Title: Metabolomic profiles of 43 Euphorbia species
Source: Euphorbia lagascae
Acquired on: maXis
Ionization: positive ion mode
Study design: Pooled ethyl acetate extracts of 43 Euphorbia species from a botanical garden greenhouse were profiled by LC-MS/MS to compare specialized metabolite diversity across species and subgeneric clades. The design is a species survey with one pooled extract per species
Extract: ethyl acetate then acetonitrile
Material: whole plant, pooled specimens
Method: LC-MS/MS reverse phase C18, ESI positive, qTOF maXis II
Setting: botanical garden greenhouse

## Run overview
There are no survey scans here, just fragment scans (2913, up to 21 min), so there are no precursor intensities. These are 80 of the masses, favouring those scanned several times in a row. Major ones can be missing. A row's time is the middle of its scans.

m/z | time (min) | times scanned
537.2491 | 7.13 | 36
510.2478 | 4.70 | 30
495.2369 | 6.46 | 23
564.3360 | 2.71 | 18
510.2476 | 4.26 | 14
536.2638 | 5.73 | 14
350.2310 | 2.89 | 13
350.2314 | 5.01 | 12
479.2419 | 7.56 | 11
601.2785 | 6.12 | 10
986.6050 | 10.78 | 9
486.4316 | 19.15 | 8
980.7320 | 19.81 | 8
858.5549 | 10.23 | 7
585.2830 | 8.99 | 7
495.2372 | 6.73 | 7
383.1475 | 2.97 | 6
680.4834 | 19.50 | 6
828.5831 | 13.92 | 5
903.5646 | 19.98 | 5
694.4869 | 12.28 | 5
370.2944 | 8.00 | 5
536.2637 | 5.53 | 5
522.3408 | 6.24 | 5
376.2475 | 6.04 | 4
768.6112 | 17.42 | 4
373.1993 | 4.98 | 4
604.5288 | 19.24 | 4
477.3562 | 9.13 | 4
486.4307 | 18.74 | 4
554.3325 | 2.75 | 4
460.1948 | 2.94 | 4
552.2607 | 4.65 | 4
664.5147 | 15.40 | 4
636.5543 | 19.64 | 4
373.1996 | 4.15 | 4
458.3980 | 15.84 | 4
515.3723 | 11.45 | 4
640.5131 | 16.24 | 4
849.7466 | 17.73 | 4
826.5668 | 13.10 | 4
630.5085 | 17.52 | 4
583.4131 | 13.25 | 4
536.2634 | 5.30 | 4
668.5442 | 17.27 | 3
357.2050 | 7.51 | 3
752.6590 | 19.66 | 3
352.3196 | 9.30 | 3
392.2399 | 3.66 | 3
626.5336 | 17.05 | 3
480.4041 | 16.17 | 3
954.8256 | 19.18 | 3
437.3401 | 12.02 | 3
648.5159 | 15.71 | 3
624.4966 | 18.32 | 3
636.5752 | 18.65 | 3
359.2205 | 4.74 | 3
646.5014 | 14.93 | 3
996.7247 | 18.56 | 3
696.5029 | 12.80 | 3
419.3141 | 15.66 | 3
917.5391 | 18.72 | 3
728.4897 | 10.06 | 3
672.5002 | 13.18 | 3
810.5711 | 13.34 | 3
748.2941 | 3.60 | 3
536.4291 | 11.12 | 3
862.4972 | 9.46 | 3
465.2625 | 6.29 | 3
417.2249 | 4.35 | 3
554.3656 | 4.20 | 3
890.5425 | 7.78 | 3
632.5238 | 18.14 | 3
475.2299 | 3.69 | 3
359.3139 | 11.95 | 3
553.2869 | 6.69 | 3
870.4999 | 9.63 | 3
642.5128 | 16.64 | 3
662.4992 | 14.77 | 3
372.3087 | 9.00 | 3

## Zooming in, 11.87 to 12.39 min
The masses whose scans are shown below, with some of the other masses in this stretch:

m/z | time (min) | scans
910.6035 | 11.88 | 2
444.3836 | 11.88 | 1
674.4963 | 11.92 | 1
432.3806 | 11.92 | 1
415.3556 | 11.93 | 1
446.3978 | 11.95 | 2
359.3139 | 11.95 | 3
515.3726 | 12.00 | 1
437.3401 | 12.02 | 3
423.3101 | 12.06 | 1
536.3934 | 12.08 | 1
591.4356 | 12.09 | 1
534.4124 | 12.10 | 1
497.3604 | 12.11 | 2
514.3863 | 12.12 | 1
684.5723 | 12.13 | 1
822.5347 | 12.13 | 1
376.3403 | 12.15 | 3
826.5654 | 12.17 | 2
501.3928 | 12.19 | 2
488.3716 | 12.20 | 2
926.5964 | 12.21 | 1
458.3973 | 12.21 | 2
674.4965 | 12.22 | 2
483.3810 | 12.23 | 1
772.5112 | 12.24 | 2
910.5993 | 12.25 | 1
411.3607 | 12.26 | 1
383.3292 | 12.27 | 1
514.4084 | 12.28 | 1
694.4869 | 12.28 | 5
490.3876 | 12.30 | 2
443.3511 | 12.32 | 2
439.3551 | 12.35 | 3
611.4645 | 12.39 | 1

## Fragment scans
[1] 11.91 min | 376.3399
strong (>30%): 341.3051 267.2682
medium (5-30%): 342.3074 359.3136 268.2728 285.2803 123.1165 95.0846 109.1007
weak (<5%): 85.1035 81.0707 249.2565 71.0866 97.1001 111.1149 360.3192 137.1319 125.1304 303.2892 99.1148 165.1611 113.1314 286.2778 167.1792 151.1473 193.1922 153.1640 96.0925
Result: By mass alone: 123.1165 C9H15+, 109.1007 C8H13+, 95.0846 C7H11+.

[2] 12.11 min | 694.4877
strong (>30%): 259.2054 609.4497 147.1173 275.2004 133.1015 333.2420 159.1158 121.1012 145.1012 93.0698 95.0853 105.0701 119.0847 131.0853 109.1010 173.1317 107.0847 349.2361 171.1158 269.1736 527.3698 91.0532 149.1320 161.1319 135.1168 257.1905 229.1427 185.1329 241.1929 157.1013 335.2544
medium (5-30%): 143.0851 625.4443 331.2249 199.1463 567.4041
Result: By mass alone: 173.1317 C13H17+, 171.1158 C13H15+, 159.1158 C12H15+, 143.0851 C11H11+, 131.0853 C10H11+, 119.0847 C9H11+, 109.1010 C8H13+, 107.0847 C8H11+, 95.0853 C7H11+, 93.0698 C7H9+, 91.0532 C7H7+. Commonly read as 91.0532 (benzyl or tropylium), though other structures fit.

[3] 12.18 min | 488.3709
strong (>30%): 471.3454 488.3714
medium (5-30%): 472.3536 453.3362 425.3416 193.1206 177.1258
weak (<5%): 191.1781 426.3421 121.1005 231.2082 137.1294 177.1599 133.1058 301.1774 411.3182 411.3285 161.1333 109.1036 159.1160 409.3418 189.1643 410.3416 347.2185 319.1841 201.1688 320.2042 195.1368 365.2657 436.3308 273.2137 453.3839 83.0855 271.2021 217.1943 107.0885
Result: [M+NH4]+ of C30H46O4; best candidate, uncertain: enoxolone, CC1(C(=O)O)CCC2(C)CCC3(C)C(=CC(=O)C4C5(C)CCC(O)C(C)(C)C5CCC43C)C2C1. Class: Prenol lipids.
Annotated peaks: m/z 488.3714 precursor | m/z 472.3536 C30H48O4+• | m/z 471.3454 C30H47O4+ | m/z 193.1206 C12H17O2+ | m/z 191.1781 C14H23+ | m/z 177.1258 C12H17O+
Candidates for C30H46O4 [M+NH4]+, with the chance of each: enoxolone, CC1(C(=O)O)CCC2(C)CCC3(C)C(=CC(=O)C4C5(C)CCC(O)C(C)(C)C5CCC43C)C2C1: 53% | CC1=C(O)C(=O)CC2C1(C)CCC1C2(C)CCC2(C)C3CC(C)(C(=O)O)CCC3(C)CCC12C: 11% | 11-Keto-beta-boswellic acid, CC1CCC2(C)CCC3(C)C(=CC(=O)C4C5(C)CCC(O)C(C)(C(=O)O)C5CCC43C)C2C1C: 8% | Obtusilin, CC1CCC2(C(=O)O)CCC3(C)C(=CC(=O)C4C5(C)CCC(O)C(C)(C)C5CCC43C)C2C1C: 5% | CC1(C)CCC2(C(=O)O)CCC3(C)C(=CC(=O)C4C5(C)CCC(O)C(C)(C)C5CCC43C)C2C1: 4% | not listed: 19%

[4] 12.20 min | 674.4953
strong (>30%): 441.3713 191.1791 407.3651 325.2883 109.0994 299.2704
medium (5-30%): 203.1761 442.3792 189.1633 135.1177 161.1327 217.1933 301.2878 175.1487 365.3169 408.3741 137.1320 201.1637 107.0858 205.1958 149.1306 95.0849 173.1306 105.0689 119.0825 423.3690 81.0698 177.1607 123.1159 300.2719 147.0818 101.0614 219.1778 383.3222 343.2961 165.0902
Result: C40H68NO7+; most likely C40H64O7 as [M+NH4]+. No structure assigned.
Annotated peaks: m/z 442.3792 C30H50O2+• | m/z 441.3713 C30H49O2+ | m/z 408.3741 C30H48+• | m/z 407.3651 C30H47+ | m/z 365.3169 C27H41+ | m/z 343.2961 C24H39O+ | m/z 325.2883 C24H37+ | m/z 301.2878 C22H37+ | m/z 299.2704 C22H35+ | m/z 217.1933 C16H25+ | m/z 189.1633 C14H21+ | m/z 173.1306 C13H17+ | m/z 165.0902 C10H13O2+ | m/z 137.1320 C10H17+ | m/z 123.1159 C9H15+ | m/z 109.0994 C8H13+ | m/z 105.0689 C8H9+ | m/z 95.0849 C7H11+ | m/z 81.0698 C6H9+

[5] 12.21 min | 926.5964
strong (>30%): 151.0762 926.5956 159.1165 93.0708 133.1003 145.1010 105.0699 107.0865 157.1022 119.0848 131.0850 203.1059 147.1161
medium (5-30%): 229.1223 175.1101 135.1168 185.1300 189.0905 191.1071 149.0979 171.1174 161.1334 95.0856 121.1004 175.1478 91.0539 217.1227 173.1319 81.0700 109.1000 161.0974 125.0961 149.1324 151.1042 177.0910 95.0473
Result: By mass alone: 173.1319 C13H17+, 131.0850 C10H11+, 119.0848 C9H11+, 109.1000 C8H13+, 105.0699 C8H9+, 95.0856 C7H11+, 91.0539 C7H7+, 81.0700 C6H9+. Commonly read as 91.0539 (benzyl or tropylium), though other structures fit.

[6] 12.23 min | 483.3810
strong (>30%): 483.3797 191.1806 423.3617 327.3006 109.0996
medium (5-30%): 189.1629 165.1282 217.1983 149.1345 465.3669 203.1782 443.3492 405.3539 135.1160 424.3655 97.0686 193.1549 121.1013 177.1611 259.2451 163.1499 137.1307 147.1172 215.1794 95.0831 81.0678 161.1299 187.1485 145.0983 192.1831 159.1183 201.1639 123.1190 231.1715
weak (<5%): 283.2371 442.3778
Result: C32H51O3+; most likely C32H50O3 as [M+H]+. No structure assigned.

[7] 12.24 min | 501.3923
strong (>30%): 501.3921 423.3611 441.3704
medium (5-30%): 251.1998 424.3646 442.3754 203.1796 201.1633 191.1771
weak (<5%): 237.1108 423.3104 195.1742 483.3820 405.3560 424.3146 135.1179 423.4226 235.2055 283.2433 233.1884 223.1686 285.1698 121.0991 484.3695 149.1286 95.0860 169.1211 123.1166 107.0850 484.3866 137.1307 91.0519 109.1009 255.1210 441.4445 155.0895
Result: Tentative composition C32H53O4+.
Annotated peaks: m/z 501.3921 precursor | m/z 483.3820 C32H51O3+ | m/z 441.3704 C30H49O2+ | m/z 423.3611 C30H47O+ | m/z 251.1998 C16H27O2+ | m/z 237.1108 C13H17O4+ | m/z 201.1633 C15H21+ | m/z 191.1771 C14H23+

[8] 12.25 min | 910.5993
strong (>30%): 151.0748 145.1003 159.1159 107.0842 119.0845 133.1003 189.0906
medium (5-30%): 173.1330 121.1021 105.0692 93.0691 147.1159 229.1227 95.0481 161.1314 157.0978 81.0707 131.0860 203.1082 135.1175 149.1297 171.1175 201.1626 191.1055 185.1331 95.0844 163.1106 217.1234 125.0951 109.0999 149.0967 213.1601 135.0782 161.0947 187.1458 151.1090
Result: By mass alone: 163.1106 C11H15O+, 159.1159 C12H15+, 151.0748 C9H11O2+, 145.1003 C11H13+, 119.0845 C9H11+, 109.0999 C8H13+, 107.0842 C8H11+, 105.0692 C8H9+, 95.0844 C7H11+, 93.0691 C7H9+.

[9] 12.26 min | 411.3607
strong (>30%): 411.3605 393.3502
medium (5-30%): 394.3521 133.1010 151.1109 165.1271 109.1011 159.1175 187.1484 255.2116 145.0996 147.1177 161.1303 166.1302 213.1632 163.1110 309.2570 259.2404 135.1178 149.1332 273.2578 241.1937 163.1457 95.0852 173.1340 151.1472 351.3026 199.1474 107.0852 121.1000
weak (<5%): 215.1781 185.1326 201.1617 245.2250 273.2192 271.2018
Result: Composition C29H47O+; not identified further. Class: Steroids and steroid derivatives.
Annotated peaks: m/z 411.3605 precursor | m/z 393.3502 C29H45+ | m/z 351.3026 C26H39+ | m/z 309.2570 C23H33+ | m/z 273.2192 C19H29O+ | m/z 259.2404 C19H31+ | m/z 245.2250 C18H29+ | m/z 241.1937 C18H25+ | m/z 215.1781 C16H23+ | m/z 213.1632 C16H21+ | m/z 201.1617 C15H21+ | m/z 199.1474 C15H19+ | m/z 165.1271 C11H17O+ | m/z 163.1110 C11H15O+ | m/z 151.1472 C11H19+ | m/z 151.1109 C10H15O+ | m/z 145.0996 C11H13+ | m/z 109.1011 C8H13+ | m/z 107.0852 C8H11+ | m/z 95.0852 C7H11+
Candidates for C29H46O [M+H]+, with the chance of each: CCC(CCC(C)C1CCC2C3=CC=C4CC(O)CCC4(C)C3CCC21C)=C(C)C: 9% | Stigmasta-7,22E,25-trien-3beta-ol, C=C(C)C(C=CC(C)C1CCC2C3=CCC4CC(O)CCC4(C)C3CCC21C)CC: 6% | 24-Ecto, CCC(=CCC(C)C1CCC2C3=CC=C4CC(O)CCC4(C)C3CCC21C)C(C)C: 5% | 4,4-Dimethylcholesta-8,14,24-trienol, CC(C)=CCCC(C)C1CC=C2C3=C(CCC21C)C1(C)CCC(O)C(C)(C)C1CC3: 3% | not listed: 77%

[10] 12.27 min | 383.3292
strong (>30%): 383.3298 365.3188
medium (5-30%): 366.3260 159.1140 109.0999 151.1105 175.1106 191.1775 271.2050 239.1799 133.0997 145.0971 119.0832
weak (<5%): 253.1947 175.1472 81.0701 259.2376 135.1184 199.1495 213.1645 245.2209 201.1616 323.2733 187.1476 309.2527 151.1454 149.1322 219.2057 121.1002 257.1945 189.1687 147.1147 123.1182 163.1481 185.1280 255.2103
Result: Composition C27H43O+; not identified further. Class: Steroids and steroid derivatives.
Annotated peaks: m/z 383.3298 precursor | m/z 366.3260 C27H42+• | m/z 365.3188 C27H41+ | m/z 271.2050 C19H27O+ | m/z 201.1616 C15H21+ | m/z 191.1775 C14H23+ | m/z 187.1476 C14H19+ | m/z 175.1472 C13H19+ | m/z 175.1106 C12H15O+ | m/z 151.1105 C10H15O+ | m/z 109.0999 C8H13+ | m/z 81.0701 C6H9+
Candidates, with the chance of each: 7-dehydrodesmosterol, CC(C)=CCCC(C)C1CCC2C3=CC=C4CC(O)CCC4(C)C3CCC21C as [M+H]+: 23% | alfacalcidol, C=C1C(=CC=C2CCCC3(C)C2CCC3C(C)CCCC(C)C)CC(O)CC1O as [M+H-H2O]+: 7% | 24-Dehydroprevitamin D3, CC(C)=CCCC(C)C1CCC2C(C=CC3=C(C)CCC(O)C3)=CCCC21C as [M+H]+: 6% | not listed: 64%

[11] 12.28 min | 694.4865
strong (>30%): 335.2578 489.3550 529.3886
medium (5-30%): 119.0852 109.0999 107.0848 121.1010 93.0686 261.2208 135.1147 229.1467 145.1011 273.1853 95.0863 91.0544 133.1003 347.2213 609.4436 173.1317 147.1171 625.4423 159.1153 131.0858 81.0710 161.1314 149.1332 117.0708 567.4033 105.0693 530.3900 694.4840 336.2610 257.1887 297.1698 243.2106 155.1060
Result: By mass alone: 173.1317 C13H17+, 159.1153 C12H15+, 155.1060 C9H15O2+, 119.0852 C9H11+, 109.0999 C8H13+, 107.0848 C8H11+, 105.0693 C8H9+, 93.0686 C7H9+, 91.0544 C7H7+.

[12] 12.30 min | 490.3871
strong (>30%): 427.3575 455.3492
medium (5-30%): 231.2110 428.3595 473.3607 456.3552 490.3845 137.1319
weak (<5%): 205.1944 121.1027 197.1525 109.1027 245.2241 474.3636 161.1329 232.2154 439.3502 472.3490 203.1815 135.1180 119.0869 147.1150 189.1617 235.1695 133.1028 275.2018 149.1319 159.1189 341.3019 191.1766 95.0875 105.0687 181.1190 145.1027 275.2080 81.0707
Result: Composition C30H52NO4+; not identified further. A better scan would help confirm this.

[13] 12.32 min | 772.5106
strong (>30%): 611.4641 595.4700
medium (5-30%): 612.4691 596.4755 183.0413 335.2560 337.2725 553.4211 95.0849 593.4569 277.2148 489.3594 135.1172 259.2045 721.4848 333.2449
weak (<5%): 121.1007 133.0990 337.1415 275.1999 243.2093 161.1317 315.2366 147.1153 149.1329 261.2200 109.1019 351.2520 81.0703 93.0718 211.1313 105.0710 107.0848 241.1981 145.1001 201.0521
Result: Tentative composition C41H75NO10P+.
Annotated peaks: m/z 611.4641 C39H63O5+ | m/z 337.2725 C21H37O3+ | m/z 337.1415 C21H21O4+ | m/z 335.2560 C21H35O3+ | m/z 277.2148 C18H29O2+ | m/z 275.1999 C18H27O2+ | m/z 259.2045 C18H27O+ | m/z 243.2093 C18H27+ | m/z 183.0413 C5H12O5P+ | m/z 95.0849 C7H11+

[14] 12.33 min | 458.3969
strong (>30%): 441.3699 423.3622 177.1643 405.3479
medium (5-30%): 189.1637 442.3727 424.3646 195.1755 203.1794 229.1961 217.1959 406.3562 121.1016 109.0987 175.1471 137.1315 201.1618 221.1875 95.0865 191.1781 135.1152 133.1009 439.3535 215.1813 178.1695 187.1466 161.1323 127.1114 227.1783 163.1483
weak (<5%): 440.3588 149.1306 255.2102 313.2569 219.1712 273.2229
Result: Composition C30H52NO2+; not identified further. This ion alone may not settle the call.

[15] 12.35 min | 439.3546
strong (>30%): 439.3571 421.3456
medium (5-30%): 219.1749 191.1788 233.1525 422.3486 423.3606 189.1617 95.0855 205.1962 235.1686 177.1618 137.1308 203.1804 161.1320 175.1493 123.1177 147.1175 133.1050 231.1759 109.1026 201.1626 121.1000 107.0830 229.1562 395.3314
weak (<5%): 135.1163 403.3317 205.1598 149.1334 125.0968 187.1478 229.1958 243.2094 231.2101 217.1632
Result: By mass alone: 137.1308 C10H17+, 95.0855 C7H11+.

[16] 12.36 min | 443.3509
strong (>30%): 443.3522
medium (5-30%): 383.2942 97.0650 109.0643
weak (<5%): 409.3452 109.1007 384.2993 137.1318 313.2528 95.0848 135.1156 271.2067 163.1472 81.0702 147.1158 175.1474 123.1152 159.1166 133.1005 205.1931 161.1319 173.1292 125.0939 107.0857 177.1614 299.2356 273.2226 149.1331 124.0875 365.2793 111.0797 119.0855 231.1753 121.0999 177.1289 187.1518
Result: By mass alone: 163.1472 C12H19+, 137.1318 C10H17+, 123.1152 C9H15+, 119.0855 C9H11+, 111.0797 C7H11O+, 109.1007 C8H13+, 109.0643 C7H9O+, 95.0848 C7H11+, 81.0702 C6H9+.

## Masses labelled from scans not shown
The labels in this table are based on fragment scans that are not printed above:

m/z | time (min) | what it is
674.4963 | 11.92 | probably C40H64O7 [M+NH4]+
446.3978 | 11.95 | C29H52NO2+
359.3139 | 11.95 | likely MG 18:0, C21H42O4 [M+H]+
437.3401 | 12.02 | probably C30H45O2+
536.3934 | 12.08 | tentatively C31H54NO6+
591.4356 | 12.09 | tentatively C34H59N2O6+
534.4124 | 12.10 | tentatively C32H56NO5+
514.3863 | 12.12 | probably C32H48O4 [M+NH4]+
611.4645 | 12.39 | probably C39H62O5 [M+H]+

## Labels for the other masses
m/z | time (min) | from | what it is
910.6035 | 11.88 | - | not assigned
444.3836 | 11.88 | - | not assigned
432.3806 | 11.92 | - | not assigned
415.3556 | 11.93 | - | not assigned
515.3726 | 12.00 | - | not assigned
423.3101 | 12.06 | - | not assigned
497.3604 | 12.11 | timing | probably [M+H]+ of the molecule that gives 514.3863 (C32H48O4)
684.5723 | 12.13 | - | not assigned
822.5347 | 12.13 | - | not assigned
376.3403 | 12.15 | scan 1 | not assigned
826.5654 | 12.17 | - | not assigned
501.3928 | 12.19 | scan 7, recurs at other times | tentatively C32H53O4+ (perhaps background, or a peak's tail)
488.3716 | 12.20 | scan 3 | tentatively enoxolone, C30H46O4 [M+NH4]+
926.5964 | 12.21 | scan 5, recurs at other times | not assigned (perhaps background, or a peak's tail)
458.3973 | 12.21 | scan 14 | probably C30H52NO2+
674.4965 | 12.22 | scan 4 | probably C40H64O7 [M+NH4]+
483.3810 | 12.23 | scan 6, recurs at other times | probably C32H50O3 [M+H]+ (perhaps background, or a peak's tail)
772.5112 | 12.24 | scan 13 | tentatively C41H75NO10P+
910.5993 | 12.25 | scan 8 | not assigned
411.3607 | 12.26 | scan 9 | C29H47O+
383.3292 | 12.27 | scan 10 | C27H43O+
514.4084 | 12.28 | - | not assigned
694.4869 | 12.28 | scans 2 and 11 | not assigned
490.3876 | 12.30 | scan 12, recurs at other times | probably C30H52NO4+ (perhaps background, or a peak's tail)
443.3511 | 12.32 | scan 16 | not assigned
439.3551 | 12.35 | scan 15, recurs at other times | not assigned (perhaps background, or a peak's tail)

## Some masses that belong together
- At 12.12 min, 2 masses probably come from one molecule, C32H48O4: 514.3863 [M+NH4]+ and 497.3604 [M+H]+.